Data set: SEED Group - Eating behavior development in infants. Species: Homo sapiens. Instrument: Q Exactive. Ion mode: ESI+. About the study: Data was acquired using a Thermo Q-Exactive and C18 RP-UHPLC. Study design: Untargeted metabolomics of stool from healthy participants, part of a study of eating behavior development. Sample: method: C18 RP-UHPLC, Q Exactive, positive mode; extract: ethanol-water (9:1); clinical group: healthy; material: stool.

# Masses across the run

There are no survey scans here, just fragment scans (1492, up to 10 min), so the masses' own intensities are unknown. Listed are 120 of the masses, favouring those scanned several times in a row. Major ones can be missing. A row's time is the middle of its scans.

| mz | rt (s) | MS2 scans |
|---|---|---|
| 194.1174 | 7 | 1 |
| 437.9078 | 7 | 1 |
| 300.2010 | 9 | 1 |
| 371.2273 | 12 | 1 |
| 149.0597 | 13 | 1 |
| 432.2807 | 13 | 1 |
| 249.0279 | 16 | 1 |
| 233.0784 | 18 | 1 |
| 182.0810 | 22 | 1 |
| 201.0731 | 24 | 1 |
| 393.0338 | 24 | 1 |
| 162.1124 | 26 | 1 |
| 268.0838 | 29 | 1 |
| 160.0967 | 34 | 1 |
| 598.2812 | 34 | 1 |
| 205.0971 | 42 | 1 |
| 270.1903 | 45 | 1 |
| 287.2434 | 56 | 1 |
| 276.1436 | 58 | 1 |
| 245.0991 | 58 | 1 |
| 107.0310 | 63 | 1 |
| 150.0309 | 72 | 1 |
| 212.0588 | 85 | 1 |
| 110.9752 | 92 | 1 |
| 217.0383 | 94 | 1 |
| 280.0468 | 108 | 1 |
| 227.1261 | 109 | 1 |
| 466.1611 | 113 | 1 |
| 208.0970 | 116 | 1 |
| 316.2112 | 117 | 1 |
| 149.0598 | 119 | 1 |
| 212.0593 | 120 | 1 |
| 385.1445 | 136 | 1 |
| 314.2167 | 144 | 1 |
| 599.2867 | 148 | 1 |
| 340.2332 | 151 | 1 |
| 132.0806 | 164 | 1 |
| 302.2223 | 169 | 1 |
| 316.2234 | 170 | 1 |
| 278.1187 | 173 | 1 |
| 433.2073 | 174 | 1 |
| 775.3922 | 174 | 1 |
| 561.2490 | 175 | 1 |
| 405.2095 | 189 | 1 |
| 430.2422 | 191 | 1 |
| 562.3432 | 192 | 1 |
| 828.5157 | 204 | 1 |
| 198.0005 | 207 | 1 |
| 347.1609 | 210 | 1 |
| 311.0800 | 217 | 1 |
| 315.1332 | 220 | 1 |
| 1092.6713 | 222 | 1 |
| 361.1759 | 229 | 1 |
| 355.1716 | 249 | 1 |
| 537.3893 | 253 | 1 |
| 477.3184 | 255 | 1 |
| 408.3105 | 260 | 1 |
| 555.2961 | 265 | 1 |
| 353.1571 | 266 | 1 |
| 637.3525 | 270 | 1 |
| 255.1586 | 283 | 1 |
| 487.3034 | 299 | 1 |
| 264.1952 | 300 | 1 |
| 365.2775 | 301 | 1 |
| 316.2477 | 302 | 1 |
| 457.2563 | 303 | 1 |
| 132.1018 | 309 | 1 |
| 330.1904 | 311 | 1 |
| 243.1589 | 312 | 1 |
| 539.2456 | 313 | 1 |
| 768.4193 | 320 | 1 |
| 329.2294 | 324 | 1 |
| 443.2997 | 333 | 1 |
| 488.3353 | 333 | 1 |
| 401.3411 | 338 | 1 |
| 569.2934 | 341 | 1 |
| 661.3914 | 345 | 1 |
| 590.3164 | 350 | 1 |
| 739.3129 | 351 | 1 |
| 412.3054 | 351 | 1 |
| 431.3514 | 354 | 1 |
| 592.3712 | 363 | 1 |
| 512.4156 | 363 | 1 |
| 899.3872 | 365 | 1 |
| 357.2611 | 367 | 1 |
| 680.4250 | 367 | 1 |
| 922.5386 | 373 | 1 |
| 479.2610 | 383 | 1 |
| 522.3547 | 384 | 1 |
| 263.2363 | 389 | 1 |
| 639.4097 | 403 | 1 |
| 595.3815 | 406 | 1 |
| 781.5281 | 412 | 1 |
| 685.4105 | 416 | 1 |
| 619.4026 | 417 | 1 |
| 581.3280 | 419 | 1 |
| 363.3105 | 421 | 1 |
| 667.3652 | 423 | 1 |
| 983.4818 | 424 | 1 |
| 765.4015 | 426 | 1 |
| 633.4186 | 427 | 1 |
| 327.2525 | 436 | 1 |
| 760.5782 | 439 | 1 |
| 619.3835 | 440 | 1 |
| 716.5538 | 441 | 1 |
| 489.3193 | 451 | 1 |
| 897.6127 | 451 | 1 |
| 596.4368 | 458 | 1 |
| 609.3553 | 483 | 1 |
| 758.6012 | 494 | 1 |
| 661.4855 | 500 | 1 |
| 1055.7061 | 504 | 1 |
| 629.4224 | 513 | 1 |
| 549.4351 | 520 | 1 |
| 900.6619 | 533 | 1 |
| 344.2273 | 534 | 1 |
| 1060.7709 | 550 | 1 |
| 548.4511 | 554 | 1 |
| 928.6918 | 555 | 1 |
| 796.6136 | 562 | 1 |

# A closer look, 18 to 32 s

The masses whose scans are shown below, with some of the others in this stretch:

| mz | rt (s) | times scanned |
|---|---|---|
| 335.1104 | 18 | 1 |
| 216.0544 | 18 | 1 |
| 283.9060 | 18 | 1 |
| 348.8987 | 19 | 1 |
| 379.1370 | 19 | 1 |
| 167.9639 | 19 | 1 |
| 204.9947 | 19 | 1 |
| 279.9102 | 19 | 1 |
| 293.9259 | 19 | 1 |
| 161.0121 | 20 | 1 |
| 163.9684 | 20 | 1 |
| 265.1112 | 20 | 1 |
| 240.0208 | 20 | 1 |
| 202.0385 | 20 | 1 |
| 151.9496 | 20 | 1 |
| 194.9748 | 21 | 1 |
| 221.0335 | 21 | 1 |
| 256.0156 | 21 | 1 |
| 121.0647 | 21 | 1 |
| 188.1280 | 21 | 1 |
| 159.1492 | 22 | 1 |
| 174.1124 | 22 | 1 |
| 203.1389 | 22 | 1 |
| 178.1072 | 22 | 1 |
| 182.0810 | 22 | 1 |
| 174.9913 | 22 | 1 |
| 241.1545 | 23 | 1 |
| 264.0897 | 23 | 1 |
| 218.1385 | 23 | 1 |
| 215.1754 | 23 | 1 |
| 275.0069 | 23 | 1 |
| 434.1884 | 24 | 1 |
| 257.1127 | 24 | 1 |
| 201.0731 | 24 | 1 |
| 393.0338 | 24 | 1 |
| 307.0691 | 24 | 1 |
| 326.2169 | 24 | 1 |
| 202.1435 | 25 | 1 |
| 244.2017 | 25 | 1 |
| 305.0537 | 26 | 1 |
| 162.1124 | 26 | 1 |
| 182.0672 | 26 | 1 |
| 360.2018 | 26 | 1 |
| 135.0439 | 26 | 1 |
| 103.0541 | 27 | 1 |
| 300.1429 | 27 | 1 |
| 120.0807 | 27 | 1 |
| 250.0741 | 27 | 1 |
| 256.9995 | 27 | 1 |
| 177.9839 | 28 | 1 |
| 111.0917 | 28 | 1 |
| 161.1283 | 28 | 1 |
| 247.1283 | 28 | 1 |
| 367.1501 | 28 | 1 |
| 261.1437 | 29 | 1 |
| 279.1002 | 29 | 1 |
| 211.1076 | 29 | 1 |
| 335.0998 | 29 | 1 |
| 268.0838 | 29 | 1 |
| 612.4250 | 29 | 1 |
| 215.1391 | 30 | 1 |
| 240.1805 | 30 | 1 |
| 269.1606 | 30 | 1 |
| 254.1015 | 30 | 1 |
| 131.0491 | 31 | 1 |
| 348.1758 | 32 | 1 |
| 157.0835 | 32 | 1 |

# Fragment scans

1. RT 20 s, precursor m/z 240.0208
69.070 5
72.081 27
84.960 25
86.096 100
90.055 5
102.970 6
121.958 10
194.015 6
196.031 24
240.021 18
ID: Mass differences fit CO2 to 196.031.

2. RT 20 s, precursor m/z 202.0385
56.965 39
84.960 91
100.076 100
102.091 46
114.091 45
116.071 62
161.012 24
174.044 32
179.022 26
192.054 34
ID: Mass differences fit CO to 174.044.

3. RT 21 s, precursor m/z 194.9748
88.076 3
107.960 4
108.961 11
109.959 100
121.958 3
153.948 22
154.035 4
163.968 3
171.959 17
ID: Likely inorganic or metal-containing ion. Confidence 0.80.

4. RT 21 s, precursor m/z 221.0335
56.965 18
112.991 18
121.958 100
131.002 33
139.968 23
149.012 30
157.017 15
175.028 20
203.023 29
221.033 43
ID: Mass differences fit H2O to 203.023, CH2O2 to 175.028, CH2O2 + H2O to 157.017.

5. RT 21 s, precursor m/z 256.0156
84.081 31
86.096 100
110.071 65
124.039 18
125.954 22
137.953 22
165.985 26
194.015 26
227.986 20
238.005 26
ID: Mass differences fit H2O to 238.005, C2H4 to 227.986.

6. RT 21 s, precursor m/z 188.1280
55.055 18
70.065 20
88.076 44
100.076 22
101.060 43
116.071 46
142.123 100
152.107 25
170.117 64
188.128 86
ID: Likely formula C9H17NO3 ([M+H]+, ion C9H18NO3+). Confidence 0.82.
Fragment ions: 188.128 precursor | 170.117 C9H16NO2+ (H2O lost) | 152.107 C9H14NO+ (2 H2O lost) | 142.123 C8H16NO+ (CH2O2 lost) | 116.071 C5H10NO2+ (C4H8O lost) | 101.060 C5H9O2+ (C4H9NO lost) | 100.076 C5H10NO+ (C4H8O2 lost) | 88.076 C4H10NO+ (C5H8O2 lost) | 70.065 C4H8N+ (C5H10O3 lost) | 55.055 C4H7+ (C5H11NO3 lost)

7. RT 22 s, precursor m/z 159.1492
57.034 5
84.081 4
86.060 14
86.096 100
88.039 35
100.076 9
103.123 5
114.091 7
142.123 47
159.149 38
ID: C8H18N2O, seen as [M+H]+. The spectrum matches C3:0 Cadaverine, CCC(=O)NCCCCCN (MSI level 2).
Fragment ions: 159.149 precursor | 142.123 C8H16NO+ (NH3 lost) | 114.091 C6H12NO+ (C2H7N lost) | 103.123 C5H15N2+ (C3H4O lost) | 100.076 C5H10NO+ (C3H9N lost) | 86.096 C5H12N+ (C3H7NO lost) | 86.060 C4H8NO+ (C4H11N lost) | 84.081 C5H10N+ (C3H9NO lost) | 57.034 C3H5O+ (C5H14N2 lost)

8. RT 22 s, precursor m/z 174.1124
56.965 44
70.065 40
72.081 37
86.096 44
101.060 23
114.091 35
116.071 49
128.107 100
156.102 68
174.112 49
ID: Likely formula C8H15NO3 ([M+H]+, ion C8H16NO3+). Confidence 0.92.
Fragment ions: 174.112 precursor | 156.102 C8H14NO2+ (H2O lost) | 128.107 C7H14NO+ (CH2O2 lost) | 116.071 C5H10NO2+ (C3H6O lost) | 114.091 C6H12NO+ (C2H4O2 lost) | 101.060 C5H9O2+ (C3H7NO lost) | 86.096 C5H12N+ (C3H4O3 lost) | 72.081 C4H10N+ (C4H6O3 lost) | 70.065 C4H8N+ (C4H8O3 lost)
Structure candidates for C8H15NO3 [M+H]+, most likely first: CC(=O)CC(C)NC(C)C(=O)O: 32% | 3-methyl-2-(propanoylamino)butanoic acid, CCC(=O)NC(C(=O)O)C(C)C: 5% | CC(C=O)NC(C(=O)O)C(C)C: 4% | 3-methyl-2-(2-oxopropylamino)butanoic acid, CC(=O)CNC(C(=O)O)C(C)C: 3% | something else: 56%

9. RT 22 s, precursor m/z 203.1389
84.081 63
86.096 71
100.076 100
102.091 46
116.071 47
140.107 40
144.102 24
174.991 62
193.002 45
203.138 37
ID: Likely formula C9H18N2O3 ([M+H]+, ion C9H19N2O3+). Confidence 0.82.
Fragment ions: 203.138 precursor | 144.102 C7H14NO2+ (C2H5NO lost) | 140.107 C8H14NO+ (CH5NO2 lost) | 116.071 C5H10NO2+ (C4H9NO lost) | 102.091 C5H12NO+ (C4H7NO2 lost) | 100.076 C5H10NO+ (C4H9NO2 lost) | 86.096 C5H12N+ (C4H7NO3 lost) | 84.081 C5H10N+ (C4H9NO3 lost)

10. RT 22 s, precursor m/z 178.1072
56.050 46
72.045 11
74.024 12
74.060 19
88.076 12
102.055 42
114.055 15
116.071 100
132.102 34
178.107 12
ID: [M+H]+ of C7H15NO4; a weak lead is CC(CO)NC(C(=O)O)C(C)O or something close to it. Confidence 0.55. Likely class: Carboxylic acids and derivatives.
Fragment ions: 178.107 precursor | 132.102 C6H14NO2+ (CH2O2 lost) | 116.071 C5H10NO2+ (C2H6O2 lost) | 114.055 C5H8NO2+ | 102.055 C4H8NO2+ (C3H8O2 lost) | 88.076 C4H10NO+ (C3H6O3 lost) | 74.060 C3H8NO+ (C4H8O3 lost) | 74.024 C2H4NO2+ (C5H12O2 lost) | 72.045 C3H6NO+ (C4H10O3 lost) | 56.050 C3H6N+ (C4H10O4 lost)
Structure candidates for C7H15NO4 [M+H]+, most likely first: CC(CO)NC(C(=O)O)C(C)O: 46% | CC(NC(C)(C)C(=O)O)C(O)O: 13% | 2-[[(2S)-1,1-dihydroxypropan-2-yl]amino]butanoic acid, CCC(NC(C)C(O)O)C(=O)O: 10% | something else: 31%

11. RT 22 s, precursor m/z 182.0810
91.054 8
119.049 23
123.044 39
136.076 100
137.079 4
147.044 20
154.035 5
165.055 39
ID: Putatively Tyrosine (C9H11NO3, [M+H]+): NC(Cc1ccc(O)cc1)C(=O)O.
Fragment ions: 165.055 C9H9O3+ (NH3 lost) | 147.044 C9H7O2+ (H2O + NH3 lost) | 136.076 C8H10NO+ (CH2O2 lost) | 123.044 C7H7O2+ (C2H5NO lost) | 119.049 C8H7O+ (CH5NO2 lost) | 91.054 C7H7+ (C2H5NO3 lost)

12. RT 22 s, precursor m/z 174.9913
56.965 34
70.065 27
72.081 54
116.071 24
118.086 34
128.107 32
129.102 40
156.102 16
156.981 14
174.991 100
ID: Mass differences fit H2O to 156.981.

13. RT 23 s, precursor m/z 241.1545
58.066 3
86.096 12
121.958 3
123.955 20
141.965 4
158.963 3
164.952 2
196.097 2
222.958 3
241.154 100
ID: Ion formula probably C12H21N2O3+.

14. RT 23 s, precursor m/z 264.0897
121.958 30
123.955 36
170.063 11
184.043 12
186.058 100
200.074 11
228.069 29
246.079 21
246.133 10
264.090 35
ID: Likely formula C10H17NO5S ([M+H]+, ion C10H18NO5S+). Confidence 0.95.
Fragment ions: 264.090 precursor | 246.079 C10H16NO4S+ (H2O lost) | 228.069 C10H14NO3S+ (2 H2O lost) | 200.074 C9H14NO2S+ (CH2O2 + H2O lost) | 186.058 C8H12NO2S+ (C2H6O3 lost) | 184.043 C8H10NO2S+ | 170.063 C8H12NOS+ (C2H6O4 lost)

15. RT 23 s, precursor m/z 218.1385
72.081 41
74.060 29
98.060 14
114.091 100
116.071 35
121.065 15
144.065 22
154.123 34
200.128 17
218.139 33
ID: Composition C10H20NO4+; not identified further. Confidence 1.00.
Fragment ions: 218.139 precursor | 200.128 C10H18NO3+ (H2O lost) | 154.123 C9H16NO+ (CH2O2 + H2O lost) | 144.065 C6H10NO3+ (C4H10O lost) | 121.065 C8H9O+ | 116.071 C5H10NO2+ (C5H10O2 lost) | 114.091 C6H12NO+ (C4H8O3 lost) | 98.060 C5H8NO+ (C5H12O3 lost) | 74.060 C3H8NO+ (C7H12O3 lost) | 72.081 C4H10N+ (C6H10O4 lost)

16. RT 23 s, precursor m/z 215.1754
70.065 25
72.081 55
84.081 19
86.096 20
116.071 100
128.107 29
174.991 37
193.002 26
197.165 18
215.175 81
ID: Likely formula C11H22N2O2 ([M+H]+, ion C11H23N2O2+). Confidence 0.90.
Fragment ions: 215.175 precursor | 197.165 C11H21N2O+ (H2O lost) | 128.107 C7H14NO+ (C4H9NO lost) | 116.071 C5H10NO2+ (C6H13N lost) | 86.096 C5H12N+ (C6H11NO2 lost) | 84.081 C5H10N+ (C6H13NO2 lost) | 72.081 C4H10N+ (C7H13NO2 lost) | 70.065 C4H8N+ (C7H15NO2 lost)

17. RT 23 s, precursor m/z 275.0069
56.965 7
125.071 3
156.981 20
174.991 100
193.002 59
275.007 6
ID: Likely metal adduct ion. Confidence 0.89.

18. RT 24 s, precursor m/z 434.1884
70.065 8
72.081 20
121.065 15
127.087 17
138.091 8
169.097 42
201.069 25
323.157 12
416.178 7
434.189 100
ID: Likely formula C17H31N5O4S2 ([M+H]+, ion C17H32N5O4S2+). Confidence 0.86.
Fragment ions: 434.189 precursor | 416.178 C17H30N5O3S2+ (H2O lost) | 323.157 C12H27N4O2S2+ (C5H5NO2 lost) | 169.097 C8H13N2O2+ | 138.091 C8H12NO+ | 127.087 C6H11N2O+ | 121.065 C8H9O+ | 72.081 C4H10N+ | 70.065 C4H8N+

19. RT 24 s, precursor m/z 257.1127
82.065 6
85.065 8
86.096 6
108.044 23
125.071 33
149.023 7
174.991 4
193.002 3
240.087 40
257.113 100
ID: [M+H]+ of C11H16N2O5; best candidate, uncertain: 1-(beta-Ribofuranosyl)-1,4-dihydronicotinamide, NC(=O)C1=CN(C2OC(CO)C(O)C2O)C=CC1. Confidence 0.54.
Fragment ions: 257.113 precursor | 240.087 C11H14NO5+ (NH3 lost) | 149.023 C8H5O3+ | 125.071 C6H9N2O+ (C5H8O4 lost) | 108.044 C6H6NO+ (C5H11NO4 lost) | 86.096 C5H12N+ (C6H5NO5 lost) | 85.065 C5H9O+ (C6H8N2O4 lost) | 82.065 C5H8N+ (C6H9NO5 lost)
Structure candidates for C11H16N2O5 [M+H]+, most likely first: 1-(beta-Ribofuranosyl)-1,4-dihydronicotinamide, NC(=O)C1=CN(C2OC(CO)C(O)C2O)C=CC1: 54% | NC(=O)C1=CN(C2(O)COC(CO)C2O)C=CC1: 3% | something else: 43%

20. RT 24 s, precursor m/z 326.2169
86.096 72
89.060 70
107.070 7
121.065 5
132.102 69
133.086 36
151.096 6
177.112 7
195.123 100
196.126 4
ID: Composition C14H32NO7+; not identified further. Another ion of the same compound would help confirm this. Confidence 0.90.
Fragment ions: 195.123 C8H19O5+ (C6H13NO2 lost) | 177.112 C8H17O4+ (C6H15NO3 lost) | 151.096 C6H15O4+ (C8H17NO3 lost) | 132.102 C6H14NO2+ (C8H18O5 lost) | 121.065 C8H9O+ | 107.070 C4H11O3+ | 89.060 C4H9O2+ | 86.096 C5H12N+

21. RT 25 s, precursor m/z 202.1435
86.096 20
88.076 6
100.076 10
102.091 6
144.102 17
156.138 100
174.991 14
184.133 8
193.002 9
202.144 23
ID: Likely formula C10H19NO3 ([M+H]+, ion C10H20NO3+). Confidence 0.94.
Fragment ions: 202.144 precursor | 184.133 C10H18NO2+ (H2O lost) | 156.138 C9H18NO+ (CH2O2 lost) | 144.102 C7H14NO2+ (C3H6O lost) | 102.091 C5H12NO+ (C5H8O2 lost) | 100.076 C5H10NO+ (C5H10O2 lost) | 88.076 C4H10NO+ (C6H10O2 lost) | 86.096 C5H12N+ (C5H8O3 lost)
Structure candidates for C10H19NO3 [M+H]+, most likely first: CC(=O)C(C)NC(CC(C)C)C(=O)O (in silico): 8% | CCC(C)C(NC(C)C(C)=O)C(=O)O (in silico): 7% | something else: 85%

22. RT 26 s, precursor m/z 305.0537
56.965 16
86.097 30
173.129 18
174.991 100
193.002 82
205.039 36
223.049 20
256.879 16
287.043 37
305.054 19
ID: Mass differences fit H2O to 287.043. Fragments with one fitting formula: 86.097 C5H12N+. Commonly read as 86.097 (leucine or isoleucine immonium), though other structures fit.

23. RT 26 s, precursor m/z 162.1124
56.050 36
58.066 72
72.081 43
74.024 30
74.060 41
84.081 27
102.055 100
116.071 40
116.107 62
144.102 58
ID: Composition C7H16NO3+; not identified further. Confidence 1.00.
Fragment ions: 144.102 C7H14NO2+ (H2O lost) | 116.107 C6H14NO+ (CH2O2 lost) | 116.071 C5H10NO2+ (C2H6O lost) | 102.055 C4H8NO2+ (C3H8O lost) | 84.081 C5H10N+ (C2H6O3 lost) | 74.060 C3H8NO+ (C4H8O2 lost) | 74.024 C2H4NO2+ (C5H12O lost) | 72.081 C4H10N+ (C3H6O3 lost) | 58.066 C3H8N+ (C4H8O3 lost) | 56.050 C3H6N+ (C4H10O3 lost)

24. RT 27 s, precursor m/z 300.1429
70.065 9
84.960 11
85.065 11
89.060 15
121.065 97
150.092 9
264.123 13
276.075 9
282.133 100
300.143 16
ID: Likely formula C14H21NO6 ([M+H]+, ion C14H22NO6+). Confidence 0.70.
Fragment ions: 300.143 precursor | 282.133 C14H20NO5+ (H2O lost) | 264.123 C14H18NO4+ (2 H2O lost) | 150.092 C9H12NO+ (C5H10O5 lost) | 121.065 C8H9O+ (C6H13NO5 lost) | 89.060 C4H9O2+ | 85.065 C5H9O+ | 70.065 C4H8N+

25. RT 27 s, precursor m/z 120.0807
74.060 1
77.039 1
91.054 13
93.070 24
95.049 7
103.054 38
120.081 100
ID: Composition C8H10N+; not identified further. Confidence 1.00.
Fragment ions: 120.081 precursor | 103.054 C8H7+ (NH3 lost) | 93.070 C7H9+ (HCN lost) | 91.054 C7H7+ (CH3N lost)

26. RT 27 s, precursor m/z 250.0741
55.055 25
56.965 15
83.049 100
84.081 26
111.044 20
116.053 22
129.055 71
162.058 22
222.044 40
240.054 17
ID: Likely formula C9H15NO5S ([M+H]+, ion C9H16NO5S+). Confidence 0.96.
Fragment ions: 222.044 C7H12NO5S+ (C2H4 lost) | 162.058 C6H12NO2S+ (C3H4O3 lost) | 129.055 C6H9O3+ (C3H7NO2S lost) | 116.053 C5H10NS+ (C4H6O5 lost) | 111.044 C6H7O2+ (C3H9NO3S lost) | 84.081 C5H10N+ (C4H6O5S lost) | 83.049 C5H7O+ (C4H9NO4S lost) | 55.055 C4H7+ (C5H9NO5S lost)

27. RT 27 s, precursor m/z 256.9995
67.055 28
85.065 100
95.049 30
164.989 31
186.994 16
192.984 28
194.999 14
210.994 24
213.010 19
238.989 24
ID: Mass differences fit H2O to 238.989, CO2 to 213.010, CH2O2 to 210.994, CH2O2 + H2O to 192.984.

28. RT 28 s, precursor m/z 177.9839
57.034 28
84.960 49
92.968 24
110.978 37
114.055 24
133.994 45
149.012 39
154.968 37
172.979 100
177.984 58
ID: Mass differences fit CO2 to 133.994.

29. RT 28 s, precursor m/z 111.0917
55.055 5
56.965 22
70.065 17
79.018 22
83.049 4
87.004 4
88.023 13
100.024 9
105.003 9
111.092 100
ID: Ion formula probably C6H11N2+.

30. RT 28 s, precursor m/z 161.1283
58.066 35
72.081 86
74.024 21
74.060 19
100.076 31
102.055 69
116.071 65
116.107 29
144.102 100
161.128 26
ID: Composition C7H17N2O2+; not identified further. Confidence 1.00.
Fragment ions: 161.128 precursor | 144.102 C7H14NO2+ (NH3 lost) | 116.107 C6H14NO+ (CH3NO lost) | 116.071 C5H10NO2+ (C2H7N lost) | 102.055 C4H8NO2+ (C3H9N lost) | 100.076 C5H10NO+ (C2H7NO lost) | 74.060 C3H8NO+ (C4H9NO lost) | 74.024 C2H4NO2+ (C5H13N lost) | 72.081 C4H10N+ (C3H7NO2 lost) | 58.066 C3H8N+ (C4H9NO2 lost)

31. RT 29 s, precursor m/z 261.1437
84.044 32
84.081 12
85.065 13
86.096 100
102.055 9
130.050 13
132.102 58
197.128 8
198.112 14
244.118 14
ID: Tentative: gamma-Glutamylleucine (C11H20N2O5, [M+H]+), CC(C)CC(NC(=O)CCC(N)C(=O)O)C(=O)O, or a close isomer.
Fragment ions: 244.118 C11H18NO5+ (NH3 lost) | 198.112 C10H16NO3+ (CH5NO2 lost) | 132.102 C6H14NO2+ (C5H7NO3 lost) | 130.050 C5H8NO3+ (C6H13NO2 lost) | 102.055 C4H8NO2+ (C7H13NO3 lost) | 86.096 C5H12N+ (C6H9NO5 lost) | 84.044 C4H6NO+ (C7H15NO4 lost)

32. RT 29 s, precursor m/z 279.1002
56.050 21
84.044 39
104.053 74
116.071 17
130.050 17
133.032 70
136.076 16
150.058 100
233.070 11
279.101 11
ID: Level 2: gamma-Glutamylmethionine | C10H18N2O5S | [M+H]+ | CSCCC(NC(=O)CCC(N)C(=O)O)C(=O)O.
Fragment ions: 279.101 precursor | 150.058 C5H12NO2S+ (C5H7NO3 lost) | 133.032 C5H9O2S+ (C5H10N2O3 lost) | 130.050 C5H8NO3+ (C5H11NO2S lost) | 104.053 C4H10NS+ (C6H9NO5 lost) | 84.044 C4H6NO+ (C6H13NO4S lost) | 56.050 C3H6N+

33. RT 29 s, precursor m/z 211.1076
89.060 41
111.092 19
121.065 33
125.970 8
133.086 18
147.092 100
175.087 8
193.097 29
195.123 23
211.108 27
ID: Likely formula C10H14N2O3 ([M+H]+, ion C10H15N2O3+). Confidence 0.82.
Fragment ions: 211.108 precursor | 193.097 C10H13N2O2+ (H2O lost) | 175.087 C10H11N2O+ (2 H2O lost) | 147.092 C9H11N2+ (CH2O2 + H2O lost) | 121.065 C8H9O+ (C2H6N2O2 lost) | 111.092 C6H11N2+ (C4H4O3 lost) | 89.060 C4H9O2+ (C6H6N2O lost)

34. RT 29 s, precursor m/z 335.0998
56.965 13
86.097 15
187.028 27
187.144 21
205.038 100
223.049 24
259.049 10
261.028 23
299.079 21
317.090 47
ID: Likely metal adduct ion. Confidence 0.55.

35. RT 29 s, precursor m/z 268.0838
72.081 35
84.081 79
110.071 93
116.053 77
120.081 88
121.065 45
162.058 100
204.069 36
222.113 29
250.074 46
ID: Ion formula probably C9H18NO6S+. Another ion of the same compound would help confirm this. Confidence 0.54.
Fragment ions: 250.074 C9H16NO5S+ (H2O lost) | 204.069 C8H14NO3S+ (CH2O2 + H2O lost) | 162.058 C6H12NO2S+ (C3H6O4 lost) | 121.065 C8H9O+ | 120.081 C8H10N+ | 116.053 C5H10NS+ (C4H8O6 lost) | 84.081 C5H10N+ (C4H8O6S lost) | 72.081 C4H10N+ (C5H8O6S lost)

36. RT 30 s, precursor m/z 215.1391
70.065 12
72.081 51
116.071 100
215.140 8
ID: [M+H]+, C10H18N2O3, CC(C)C(N)C(=O)N1CCCC1C(=O)O, Valylproline [level 2].
Fragment ions: 215.140 precursor | 116.071 C5H10NO2+ (C5H9NO lost) | 72.081 C4H10N+ valine immonium | 70.065 C4H8N+ pyrrolinium (proline/pyrrolidine immonium)

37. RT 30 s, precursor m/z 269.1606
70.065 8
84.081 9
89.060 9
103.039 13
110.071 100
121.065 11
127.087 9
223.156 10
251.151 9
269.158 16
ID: [M+H]+ of C12H20N4O3; a weak lead is Histidinyl-Isoleucine, CCC(C)C(NC(=O)C(N)Cc1c[nH]cn1)C(=O)O or something close to it. Confidence 0.65.
Fragment ions: 269.158 precursor | 251.151 C12H19N4O2+ (H2O lost) | 223.156 C11H19N4O+ (CH2O2 lost) | 127.087 C6H11N2O+ (C6H10N2O2 lost) | 121.065 C8H9O+ (C4H12N4O2 lost) | 110.071 C5H8N3+ (C7H13NO3 lost) | 103.039 C4H7O3+ (C8H14N4 lost) | 84.081 C5H10N+ (C7H11N3O3 lost) | 70.065 C4H8N+ (C8H13N3O3 lost)
Structure candidates for C12H20N4O3 [M+H]+, most likely first: Histidinyl-Isoleucine, CCC(C)C(NC(=O)C(N)Cc1c[nH]cn1)C(=O)O: 20% | Histidinyl-Leucine, CC(C)CC(NC(=O)C(N)Cc1c[nH]cn1)C(=O)O: 9% | something else: 71%

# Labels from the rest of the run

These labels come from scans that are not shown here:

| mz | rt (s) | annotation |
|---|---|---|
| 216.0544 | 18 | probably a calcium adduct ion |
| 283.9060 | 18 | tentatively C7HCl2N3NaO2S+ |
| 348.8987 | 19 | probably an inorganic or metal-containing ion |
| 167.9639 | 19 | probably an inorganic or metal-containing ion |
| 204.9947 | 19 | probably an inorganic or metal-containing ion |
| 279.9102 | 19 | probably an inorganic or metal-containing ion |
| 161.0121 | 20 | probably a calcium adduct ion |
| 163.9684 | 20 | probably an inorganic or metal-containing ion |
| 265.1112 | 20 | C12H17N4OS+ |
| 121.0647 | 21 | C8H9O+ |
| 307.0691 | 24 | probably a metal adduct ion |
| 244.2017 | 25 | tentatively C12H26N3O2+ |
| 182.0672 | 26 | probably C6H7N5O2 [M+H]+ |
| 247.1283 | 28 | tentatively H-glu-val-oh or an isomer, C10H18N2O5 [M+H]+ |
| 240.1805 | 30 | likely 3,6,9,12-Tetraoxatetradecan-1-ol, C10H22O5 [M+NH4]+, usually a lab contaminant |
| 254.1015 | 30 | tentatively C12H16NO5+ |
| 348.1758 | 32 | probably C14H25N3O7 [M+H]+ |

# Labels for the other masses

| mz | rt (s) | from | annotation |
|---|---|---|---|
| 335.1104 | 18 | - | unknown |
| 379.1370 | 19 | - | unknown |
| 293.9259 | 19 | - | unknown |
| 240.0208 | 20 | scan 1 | unknown |
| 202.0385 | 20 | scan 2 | unknown |
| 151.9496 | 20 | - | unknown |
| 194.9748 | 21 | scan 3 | probably an inorganic or metal-containing ion |
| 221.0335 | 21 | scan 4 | unknown |
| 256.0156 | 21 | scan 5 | unknown |
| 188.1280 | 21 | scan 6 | probably C9H17NO3 [M+H]+ |
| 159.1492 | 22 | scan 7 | putatively C3:0 Cadaverine, C8H18N2O [M+H]+ |
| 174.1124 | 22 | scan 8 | probably C8H15NO3 [M+H]+ |
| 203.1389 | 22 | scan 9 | probably C9H18N2O3 [M+H]+ |
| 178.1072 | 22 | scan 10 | tentatively CC(CO)NC(C(=O)O)C(C)O or an isomer, C7H15NO4 [M+H]+ |
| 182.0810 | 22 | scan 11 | putatively Tyrosine, C9H11NO3 [M+H]+ |
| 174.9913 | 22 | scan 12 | unknown |
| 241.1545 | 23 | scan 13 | tentatively C12H21N2O3+ |
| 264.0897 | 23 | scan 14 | probably C10H17NO5S [M+H]+ |
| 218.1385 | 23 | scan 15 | C10H20NO4+ |
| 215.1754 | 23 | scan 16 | probably C11H22N2O2 [M+H]+ |
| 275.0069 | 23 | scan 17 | probably a metal adduct ion |
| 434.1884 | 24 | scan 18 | probably C17H31N5O4S2 [M+H]+ |
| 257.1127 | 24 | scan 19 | tentatively 1-(beta-Ribofuranosyl)-1,4-dihydronicotinamide, C11H16N2O5 [M+H]+ |
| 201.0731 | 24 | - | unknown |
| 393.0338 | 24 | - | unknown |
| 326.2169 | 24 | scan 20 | probably C14H32NO7+ |
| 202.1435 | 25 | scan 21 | probably C10H19NO3 [M+H]+ |
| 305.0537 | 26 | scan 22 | unknown |
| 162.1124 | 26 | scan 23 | C7H16NO3+ |
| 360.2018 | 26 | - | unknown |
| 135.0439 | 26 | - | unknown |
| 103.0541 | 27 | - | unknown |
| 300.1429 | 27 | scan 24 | probably C14H21NO6 [M+H]+ |
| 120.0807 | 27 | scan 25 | C8H10N+ |
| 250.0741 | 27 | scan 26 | probably C9H15NO5S [M+H]+ |
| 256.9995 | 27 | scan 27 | unknown |
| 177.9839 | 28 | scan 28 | unknown |
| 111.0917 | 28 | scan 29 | tentatively C6H11N2+ |
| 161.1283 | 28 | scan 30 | C7H17N2O2+ |
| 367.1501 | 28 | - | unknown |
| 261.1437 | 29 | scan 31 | tentatively gamma-Glutamylleucine or an isomer, C11H20N2O5 [M+H]+ |
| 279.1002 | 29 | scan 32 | putatively gamma-Glutamylmethionine, C10H18N2O5S [M+H]+ |
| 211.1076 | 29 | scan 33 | probably C10H14N2O3 [M+H]+ |
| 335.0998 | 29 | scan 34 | probably a metal adduct ion |
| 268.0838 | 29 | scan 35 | tentatively C9H18NO6S+ |
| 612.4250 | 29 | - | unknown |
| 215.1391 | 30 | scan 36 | putatively Valylproline, C10H18N2O3 [M+H]+ |
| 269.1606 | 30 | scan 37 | tentatively Histidinyl-Isoleucine or an isomer, C12H20N4O3 [M+H]+ |
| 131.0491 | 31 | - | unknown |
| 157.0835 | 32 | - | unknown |